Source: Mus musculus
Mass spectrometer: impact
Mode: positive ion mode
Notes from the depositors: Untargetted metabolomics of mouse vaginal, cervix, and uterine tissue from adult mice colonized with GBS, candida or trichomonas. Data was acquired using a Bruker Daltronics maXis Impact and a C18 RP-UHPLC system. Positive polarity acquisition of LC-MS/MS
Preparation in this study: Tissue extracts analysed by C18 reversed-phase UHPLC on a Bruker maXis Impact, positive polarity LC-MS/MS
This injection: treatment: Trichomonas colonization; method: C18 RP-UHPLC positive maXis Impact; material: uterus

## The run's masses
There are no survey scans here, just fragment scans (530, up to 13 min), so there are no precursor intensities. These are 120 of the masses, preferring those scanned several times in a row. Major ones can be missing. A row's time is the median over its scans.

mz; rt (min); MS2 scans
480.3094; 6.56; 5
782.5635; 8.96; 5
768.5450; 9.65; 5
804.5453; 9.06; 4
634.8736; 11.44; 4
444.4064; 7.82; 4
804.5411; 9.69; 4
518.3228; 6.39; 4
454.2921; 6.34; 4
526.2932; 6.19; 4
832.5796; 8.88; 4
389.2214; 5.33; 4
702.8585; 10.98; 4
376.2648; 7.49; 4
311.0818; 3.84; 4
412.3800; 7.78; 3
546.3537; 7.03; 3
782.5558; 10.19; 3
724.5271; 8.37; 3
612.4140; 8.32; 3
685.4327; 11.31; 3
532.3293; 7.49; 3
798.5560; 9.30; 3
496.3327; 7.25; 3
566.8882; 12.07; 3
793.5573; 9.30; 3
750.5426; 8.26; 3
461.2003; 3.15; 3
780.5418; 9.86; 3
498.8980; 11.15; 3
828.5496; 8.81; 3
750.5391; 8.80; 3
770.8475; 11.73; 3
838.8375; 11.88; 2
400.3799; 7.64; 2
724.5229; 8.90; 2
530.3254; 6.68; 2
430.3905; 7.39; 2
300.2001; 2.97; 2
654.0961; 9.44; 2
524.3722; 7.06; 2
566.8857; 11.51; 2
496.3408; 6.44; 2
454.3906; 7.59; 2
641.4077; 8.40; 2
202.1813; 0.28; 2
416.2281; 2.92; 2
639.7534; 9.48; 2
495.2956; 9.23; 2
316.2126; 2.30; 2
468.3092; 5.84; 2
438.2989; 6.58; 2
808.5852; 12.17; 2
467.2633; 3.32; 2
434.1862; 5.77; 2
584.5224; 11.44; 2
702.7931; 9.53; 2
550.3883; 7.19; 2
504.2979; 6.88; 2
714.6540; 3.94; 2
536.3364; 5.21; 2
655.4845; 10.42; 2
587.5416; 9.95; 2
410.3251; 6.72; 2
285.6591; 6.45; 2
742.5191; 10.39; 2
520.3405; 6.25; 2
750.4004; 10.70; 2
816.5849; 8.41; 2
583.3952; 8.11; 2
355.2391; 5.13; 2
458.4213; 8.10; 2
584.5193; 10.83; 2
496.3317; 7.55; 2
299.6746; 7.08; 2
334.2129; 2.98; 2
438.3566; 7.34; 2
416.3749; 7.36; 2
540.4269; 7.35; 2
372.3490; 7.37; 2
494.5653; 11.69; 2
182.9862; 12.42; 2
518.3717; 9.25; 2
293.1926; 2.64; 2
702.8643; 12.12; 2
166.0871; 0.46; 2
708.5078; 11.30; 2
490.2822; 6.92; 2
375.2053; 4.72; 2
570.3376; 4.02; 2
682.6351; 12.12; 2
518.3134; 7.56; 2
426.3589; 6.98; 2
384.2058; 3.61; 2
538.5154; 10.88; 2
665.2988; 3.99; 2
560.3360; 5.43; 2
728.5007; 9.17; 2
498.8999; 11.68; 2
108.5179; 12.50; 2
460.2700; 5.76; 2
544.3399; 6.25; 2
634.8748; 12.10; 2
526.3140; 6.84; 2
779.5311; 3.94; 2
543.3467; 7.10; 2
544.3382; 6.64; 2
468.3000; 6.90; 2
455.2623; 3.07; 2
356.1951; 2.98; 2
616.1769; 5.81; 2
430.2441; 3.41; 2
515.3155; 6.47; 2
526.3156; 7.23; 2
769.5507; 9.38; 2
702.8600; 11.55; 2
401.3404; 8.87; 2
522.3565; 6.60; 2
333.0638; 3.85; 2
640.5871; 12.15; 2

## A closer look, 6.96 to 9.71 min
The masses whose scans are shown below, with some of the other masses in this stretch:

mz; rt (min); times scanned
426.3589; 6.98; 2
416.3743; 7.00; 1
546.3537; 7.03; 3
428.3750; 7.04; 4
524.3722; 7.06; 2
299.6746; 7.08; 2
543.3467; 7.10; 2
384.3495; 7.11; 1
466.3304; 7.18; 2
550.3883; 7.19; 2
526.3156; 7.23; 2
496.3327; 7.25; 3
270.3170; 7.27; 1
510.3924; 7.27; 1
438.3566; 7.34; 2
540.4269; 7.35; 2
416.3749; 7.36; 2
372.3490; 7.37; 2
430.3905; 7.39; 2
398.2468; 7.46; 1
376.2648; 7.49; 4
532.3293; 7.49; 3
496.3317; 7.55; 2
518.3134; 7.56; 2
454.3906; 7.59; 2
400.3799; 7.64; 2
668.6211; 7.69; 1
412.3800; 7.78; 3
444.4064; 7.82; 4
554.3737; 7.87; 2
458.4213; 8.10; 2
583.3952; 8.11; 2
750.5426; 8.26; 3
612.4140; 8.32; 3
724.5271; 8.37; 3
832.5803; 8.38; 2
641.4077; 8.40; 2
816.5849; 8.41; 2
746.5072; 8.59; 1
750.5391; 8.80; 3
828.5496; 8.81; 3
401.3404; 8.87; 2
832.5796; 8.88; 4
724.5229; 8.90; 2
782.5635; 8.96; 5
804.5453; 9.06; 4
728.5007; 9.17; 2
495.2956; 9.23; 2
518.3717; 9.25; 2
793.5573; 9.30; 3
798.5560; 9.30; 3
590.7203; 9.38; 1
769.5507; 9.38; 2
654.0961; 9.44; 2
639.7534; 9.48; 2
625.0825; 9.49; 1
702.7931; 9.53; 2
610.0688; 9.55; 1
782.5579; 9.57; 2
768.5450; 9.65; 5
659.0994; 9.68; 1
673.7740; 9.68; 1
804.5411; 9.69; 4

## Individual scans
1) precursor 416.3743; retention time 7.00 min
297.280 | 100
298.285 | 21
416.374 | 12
Best ion formula, uncertain: C24H50NO4+.
Structure candidates for C24H50NO4 [M]+, most likely first:
0.11 CCCCCCCCCCCCCCCCC(=O)OCC[N+](C)(CCO)CCO (in silico)
0.89 none of these

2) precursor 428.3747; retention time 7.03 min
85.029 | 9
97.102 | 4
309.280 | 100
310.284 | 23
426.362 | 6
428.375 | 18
Assigned ions: 309.280 C20H37O2+, 97.102 C7H13+, 85.029 C4H5O2+. [M]+ of C25H50NO4; a weak lead is CCCCCCCCC=CCCCCCCCC(=O)OCC[N+](C)(CCO)CCO or something close to it.

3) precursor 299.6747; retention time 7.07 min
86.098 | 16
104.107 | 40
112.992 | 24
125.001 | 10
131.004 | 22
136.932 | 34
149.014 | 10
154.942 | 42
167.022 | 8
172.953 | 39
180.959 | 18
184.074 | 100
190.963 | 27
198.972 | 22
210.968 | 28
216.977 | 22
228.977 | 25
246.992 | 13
Fragments with one fitting formula: 86.098 C5H12N+. No formula scored well. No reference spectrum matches.

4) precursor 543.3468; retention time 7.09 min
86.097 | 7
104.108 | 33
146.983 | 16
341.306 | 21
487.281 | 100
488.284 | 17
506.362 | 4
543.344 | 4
Fragments with one fitting formula: 104.108 C5H14NO+, 86.097 C5H12N+. Often a marker: 104.108 (choline); isomers are possible. No formula scored well. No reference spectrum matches.

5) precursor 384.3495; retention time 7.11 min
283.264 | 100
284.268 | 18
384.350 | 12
Best ion formula, uncertain: C23H46NO3+.

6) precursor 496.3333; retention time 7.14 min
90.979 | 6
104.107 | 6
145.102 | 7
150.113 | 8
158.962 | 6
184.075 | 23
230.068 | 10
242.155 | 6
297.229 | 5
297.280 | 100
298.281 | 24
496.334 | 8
Fragments with one fitting formula: 150.113 C6H16NO3+, 145.102 C11H13+, 104.107 C5H14NO+. No formula scored well. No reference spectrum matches.

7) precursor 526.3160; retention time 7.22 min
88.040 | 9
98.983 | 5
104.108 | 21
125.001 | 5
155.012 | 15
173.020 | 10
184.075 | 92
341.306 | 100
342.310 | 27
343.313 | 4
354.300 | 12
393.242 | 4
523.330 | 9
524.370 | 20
Peaks explained: 341.306 C21H41O3+, 184.075 C5H15NO4P+. Tentatively the lipid LPS 18:0 (C24H48NO9P, [M+H]+).

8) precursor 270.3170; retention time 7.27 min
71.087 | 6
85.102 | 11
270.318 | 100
Fragment formulas: 85.102 C6H13+, 71.087 C5H11+. Ion formula C18H40N+; adduct and structure open. Likely class: Organonitrogen compounds.

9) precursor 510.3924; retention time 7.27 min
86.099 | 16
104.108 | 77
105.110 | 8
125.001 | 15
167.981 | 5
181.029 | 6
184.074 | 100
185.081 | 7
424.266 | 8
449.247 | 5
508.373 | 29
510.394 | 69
Assigned product ions: 184.074 C5H15NO4P+, 125.001 C2H6O4P+, 104.108 C5H14NO+. Likely the lipid LPC O-18:0 (C26H56NO6P, [M+H]+).

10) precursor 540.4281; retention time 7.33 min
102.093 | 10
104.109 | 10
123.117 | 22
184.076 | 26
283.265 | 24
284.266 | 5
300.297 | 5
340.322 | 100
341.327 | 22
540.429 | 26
Likely formula C31H57NO6 ([M+H]+, ion C31H58NO6+). A better scan would help confirm this.
Structure candidates for C31H57NO6 [M+H]+, most likely first:
0.18 CCCCCCCCCCCCCCCC(=O)OCCN1C(C)(C)CC(OC(=O)CCC(=O)O)CC1(C)C (in silico)
0.82 none of these

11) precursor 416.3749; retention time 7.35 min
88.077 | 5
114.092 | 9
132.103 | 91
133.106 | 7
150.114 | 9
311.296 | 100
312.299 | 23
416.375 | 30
Fragment formulas: 311.296 C20H39O2+, 150.114 C6H16NO3+, 132.103 C6H14NO2+, 114.092 C6H12NO+, 88.077 C4H10NO+. [M+H]+ of C24H49NO4; a weak lead is CCCCCCCCCCCCCCCCCC(=O)OCCN(CCO)CCO or something close to it. Likely class: Fatty Acyls.

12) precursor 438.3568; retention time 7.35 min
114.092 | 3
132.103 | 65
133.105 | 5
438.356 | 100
Appears at about the same time as scan 11, and together they fit one molecule, C24H49NO4, as [M+H]+ there and [M+Na]+ here. So this ion is probably C24H49NNaO4+.
Structure candidates for C24H49NO4 [M+Na]+, most likely first:
0.46 CCCCCCCCCCCCCCCCCC(=O)OCCN(CCO)CCO
0.54 none of these

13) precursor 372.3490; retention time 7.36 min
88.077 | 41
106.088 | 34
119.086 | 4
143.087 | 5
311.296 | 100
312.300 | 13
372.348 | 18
Assigned product ions: 311.296 C20H39O2+, 106.088 C4H12NO2+, 88.077 C4H10NO+. [M+H]+ of C22H45NO3; a weak lead is N,N-bis(2-hydroxyethyl)octadecanamide, CCCCCCCCCCCCCCCCCC(=O)N(CCO)CCO or something close to it.
Structure candidates for C22H45NO3 [M+H]+, most likely first:
0.35 N,N-bis(2-hydroxyethyl)octadecanamide, CCCCCCCCCCCCCCCCCC(=O)N(CCO)CCO
0.04 2-(2-hydroxyethylamino)ethyl octadecanoate, CCCCCCCCCCCCCCCCCC(=O)OCCNCCO
0.61 none of these

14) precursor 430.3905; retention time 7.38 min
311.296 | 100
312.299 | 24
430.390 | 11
[M]+ of C25H52NO4; a weak lead is bis(2-hydroxyethyl)-methyl-(2-octadecanoyloxyethyl)azanium, CCCCCCCCCCCCCCCCCC(=O)OCC[N+](C)(CCO)CCO or something close to it.

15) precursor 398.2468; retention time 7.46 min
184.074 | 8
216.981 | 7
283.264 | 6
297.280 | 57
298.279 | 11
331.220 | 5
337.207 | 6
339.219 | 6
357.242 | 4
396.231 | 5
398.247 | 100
Ion formula C26H33NNaO+; adduct and structure open. This ion alone may not settle the call.

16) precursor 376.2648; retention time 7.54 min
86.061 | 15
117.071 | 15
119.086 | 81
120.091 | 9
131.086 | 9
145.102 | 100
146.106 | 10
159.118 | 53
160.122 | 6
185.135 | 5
Fragment formulas: 159.118 C12H15+, 145.102 C11H13+, 119.086 C9H11+. Likely formula C26H33NO ([M+H]+, ion C26H34NO+).

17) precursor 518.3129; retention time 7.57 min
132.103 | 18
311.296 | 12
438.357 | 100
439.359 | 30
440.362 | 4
Losses from the precursor: SO3 to 438.357. Peaks explained: 438.357 C24H49NNaO4+, 132.103 C6H14NO2+. Likely formula C24H49NO7S ([M+Na]+, ion C24H49NNaO7S+).
Structure candidates for C24H49NO7S [M+Na]+, most likely first:
0.21 CCCCCCCCCCCCCCCCCC(=O)OCCN(CCO)CCOS(=O)(=O)O (in silico)
0.79 none of these

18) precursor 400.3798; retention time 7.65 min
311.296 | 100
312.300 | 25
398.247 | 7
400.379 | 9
Best ion formula, uncertain: C24H50NO3+.
Structure candidates for C24H50NO3 [M]+, most likely first:
0.45 2-hydroxyethyl-dimethyl-(2-octadecanoyloxyethyl)azanium, CCCCCCCCCCCCCCCCCC(=O)OCC[N+](C)(C)CCO
0.55 none of these

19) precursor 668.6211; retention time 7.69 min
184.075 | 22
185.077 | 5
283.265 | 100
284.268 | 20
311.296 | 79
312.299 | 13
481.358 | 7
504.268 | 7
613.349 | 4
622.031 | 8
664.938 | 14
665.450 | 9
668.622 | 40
Best ion formula, uncertain: C41H82NO5+.

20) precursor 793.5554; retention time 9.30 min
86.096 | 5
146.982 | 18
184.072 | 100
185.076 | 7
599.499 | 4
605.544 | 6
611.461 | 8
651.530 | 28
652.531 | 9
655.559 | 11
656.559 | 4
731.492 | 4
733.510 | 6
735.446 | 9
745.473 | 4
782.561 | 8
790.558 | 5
Best ion formula, uncertain: C45H79NO8P+. What was isolated is the M+1 isotope of that ion.

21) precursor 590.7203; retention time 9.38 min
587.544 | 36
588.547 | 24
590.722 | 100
Reads as inorganic or metal-containing ion. A better scan would help confirm this.

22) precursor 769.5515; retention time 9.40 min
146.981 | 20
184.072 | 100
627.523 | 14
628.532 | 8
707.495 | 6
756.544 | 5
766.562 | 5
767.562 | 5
Best ion formula, uncertain: C42H78N2O8P+. This ion alone may not settle the call.

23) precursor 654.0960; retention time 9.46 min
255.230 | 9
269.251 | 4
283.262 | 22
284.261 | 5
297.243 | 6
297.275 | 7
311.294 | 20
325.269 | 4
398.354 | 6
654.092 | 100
Reads as inorganic or metal-containing ion. A better scan would help confirm this.

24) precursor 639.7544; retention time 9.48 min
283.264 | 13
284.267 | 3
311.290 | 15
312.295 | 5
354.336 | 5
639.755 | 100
Reads as inorganic or metal-containing ion. A better scan would help confirm this.

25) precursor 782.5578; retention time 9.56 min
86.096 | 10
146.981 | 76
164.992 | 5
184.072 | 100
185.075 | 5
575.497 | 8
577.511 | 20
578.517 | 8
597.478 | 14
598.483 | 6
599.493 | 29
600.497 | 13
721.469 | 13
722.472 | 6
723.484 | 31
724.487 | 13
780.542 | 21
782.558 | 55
Losses from the precursor: C3H9N to 723.484. Fragments with one fitting formula: 86.096 C5H12N+. No formula scored well. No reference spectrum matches.

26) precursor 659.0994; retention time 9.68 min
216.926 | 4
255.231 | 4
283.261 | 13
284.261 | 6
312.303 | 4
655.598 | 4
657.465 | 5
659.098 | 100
Reads as inorganic or metal-containing ion. A better scan would help confirm this.

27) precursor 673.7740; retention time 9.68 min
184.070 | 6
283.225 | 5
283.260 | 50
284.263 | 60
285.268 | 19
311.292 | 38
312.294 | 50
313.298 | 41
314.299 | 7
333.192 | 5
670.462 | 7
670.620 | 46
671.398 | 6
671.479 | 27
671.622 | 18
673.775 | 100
Reads as inorganic or metal-containing ion. A better scan would help confirm this.

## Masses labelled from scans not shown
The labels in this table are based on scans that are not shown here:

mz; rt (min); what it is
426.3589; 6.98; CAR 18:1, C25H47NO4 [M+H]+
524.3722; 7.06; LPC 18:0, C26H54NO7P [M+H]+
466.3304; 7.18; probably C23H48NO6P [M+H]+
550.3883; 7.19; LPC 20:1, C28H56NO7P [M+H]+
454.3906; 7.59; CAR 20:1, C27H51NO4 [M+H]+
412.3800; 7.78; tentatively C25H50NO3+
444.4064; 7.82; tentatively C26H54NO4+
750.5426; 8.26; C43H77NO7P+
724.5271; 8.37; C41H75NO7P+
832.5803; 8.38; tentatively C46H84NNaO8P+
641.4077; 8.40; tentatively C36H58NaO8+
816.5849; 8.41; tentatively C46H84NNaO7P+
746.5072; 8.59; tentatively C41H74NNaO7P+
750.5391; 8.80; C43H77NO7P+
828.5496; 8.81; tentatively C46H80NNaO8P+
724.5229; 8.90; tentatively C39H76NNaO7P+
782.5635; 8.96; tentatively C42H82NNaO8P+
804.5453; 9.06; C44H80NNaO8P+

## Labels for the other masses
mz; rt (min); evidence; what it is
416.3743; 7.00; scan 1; tentatively C24H50NO4+
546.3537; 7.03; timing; probably [M+Na]+ of the molecule that gives 524.3722 (LPC 18:0)
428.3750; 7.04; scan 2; tentatively CCCCCCCCC=CCCCCCCCC(=O)OCC[N+](C)(CCO)CCO or an isomer, C25H50NO4 [M]+, usually a lab contaminant
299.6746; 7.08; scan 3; no label
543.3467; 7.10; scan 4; no label
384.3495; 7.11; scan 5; tentatively C23H46NO3+
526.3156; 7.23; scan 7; tentatively LPS 18:0, C24H48NO9P [M+H]+
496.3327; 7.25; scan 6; no label
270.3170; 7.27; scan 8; C18H40N+
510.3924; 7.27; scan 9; likely LPC O-18:0, C26H56NO6P [M+H]+
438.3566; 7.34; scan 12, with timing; probably [M+Na]+ of the molecule that gives 416.3749 (tentatively CCCCCCCCCCCCCCCCCC(=O)OCCN(CCO)CCO or an isomer), usually a lab contaminant
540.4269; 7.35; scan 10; probably C31H57NO6 [M+H]+
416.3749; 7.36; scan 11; tentatively CCCCCCCCCCCCCCCCCC(=O)OCCN(CCO)CCO or an isomer, C24H49NO4 [M+H]+, usually a lab contaminant
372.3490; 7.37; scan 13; tentatively N,N-bis(2-hydroxyethyl)octadecanamide or an isomer, C22H45NO3 [M+H]+, usually a lab contaminant
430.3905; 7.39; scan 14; tentatively bis(2-hydroxyethyl)-methyl-(2-octadecanoyloxyethyl)azanium or an isomer, C25H52NO4 [M]+, usually a lab contaminant
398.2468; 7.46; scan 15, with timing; probably [M+Na]+ of the molecule that gives 376.2648 (C26H33NO)
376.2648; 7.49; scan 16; probably C26H33NO [M+H]+
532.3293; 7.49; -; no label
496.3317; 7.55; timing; probably [M+H]+ of the molecule that gives 518.3134 (C24H49NO7S)
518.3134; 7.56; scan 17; probably C24H49NO7S [M+Na]+
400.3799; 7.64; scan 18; tentatively C24H50NO3+
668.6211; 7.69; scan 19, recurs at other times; tentatively C41H82NO5+ (perhaps background, or a peak's tail)
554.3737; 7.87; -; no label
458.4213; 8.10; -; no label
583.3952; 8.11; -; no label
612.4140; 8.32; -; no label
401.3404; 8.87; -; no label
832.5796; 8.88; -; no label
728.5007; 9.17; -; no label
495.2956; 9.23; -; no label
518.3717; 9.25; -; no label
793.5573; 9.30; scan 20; perhaps an isotope peak of C45H79NO8P+
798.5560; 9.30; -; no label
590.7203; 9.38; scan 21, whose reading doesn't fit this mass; no label
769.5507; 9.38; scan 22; tentatively C42H78N2O8P+
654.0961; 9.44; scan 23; probably an inorganic or metal-containing ion
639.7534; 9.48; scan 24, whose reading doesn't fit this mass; no label
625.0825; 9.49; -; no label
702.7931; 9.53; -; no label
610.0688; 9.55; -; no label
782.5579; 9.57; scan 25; no label
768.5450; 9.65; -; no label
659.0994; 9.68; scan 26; probably an inorganic or metal-containing ion
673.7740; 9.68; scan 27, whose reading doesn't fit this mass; no label
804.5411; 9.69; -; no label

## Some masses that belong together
- At 7.06 min, 2 masses probably come from one molecule, LPC 18:0 (C26H54NO7P): 524.3722 [M+H]+ and 546.3537 [M+Na]+.
- At 7.36 min, 2 masses probably come from one molecule, tentatively CCCCCCCCCCCCCCCCCC(=O)OCCN(CCO)CCO or an isomer (C24H49NO4), usually a lab contaminant: 416.3749 [M+H]+ and 438.3566 [M+Na]+.
- At 7.49 min, 2 masses probably come from one molecule, C26H33NO: 376.2648 [M+H]+ and 398.2468 [M+Na]+.
- At 7.56 min, 2 masses probably come from one molecule, C24H49NO7S: 518.3134 [M+Na]+ and 496.3317 [M+H]+.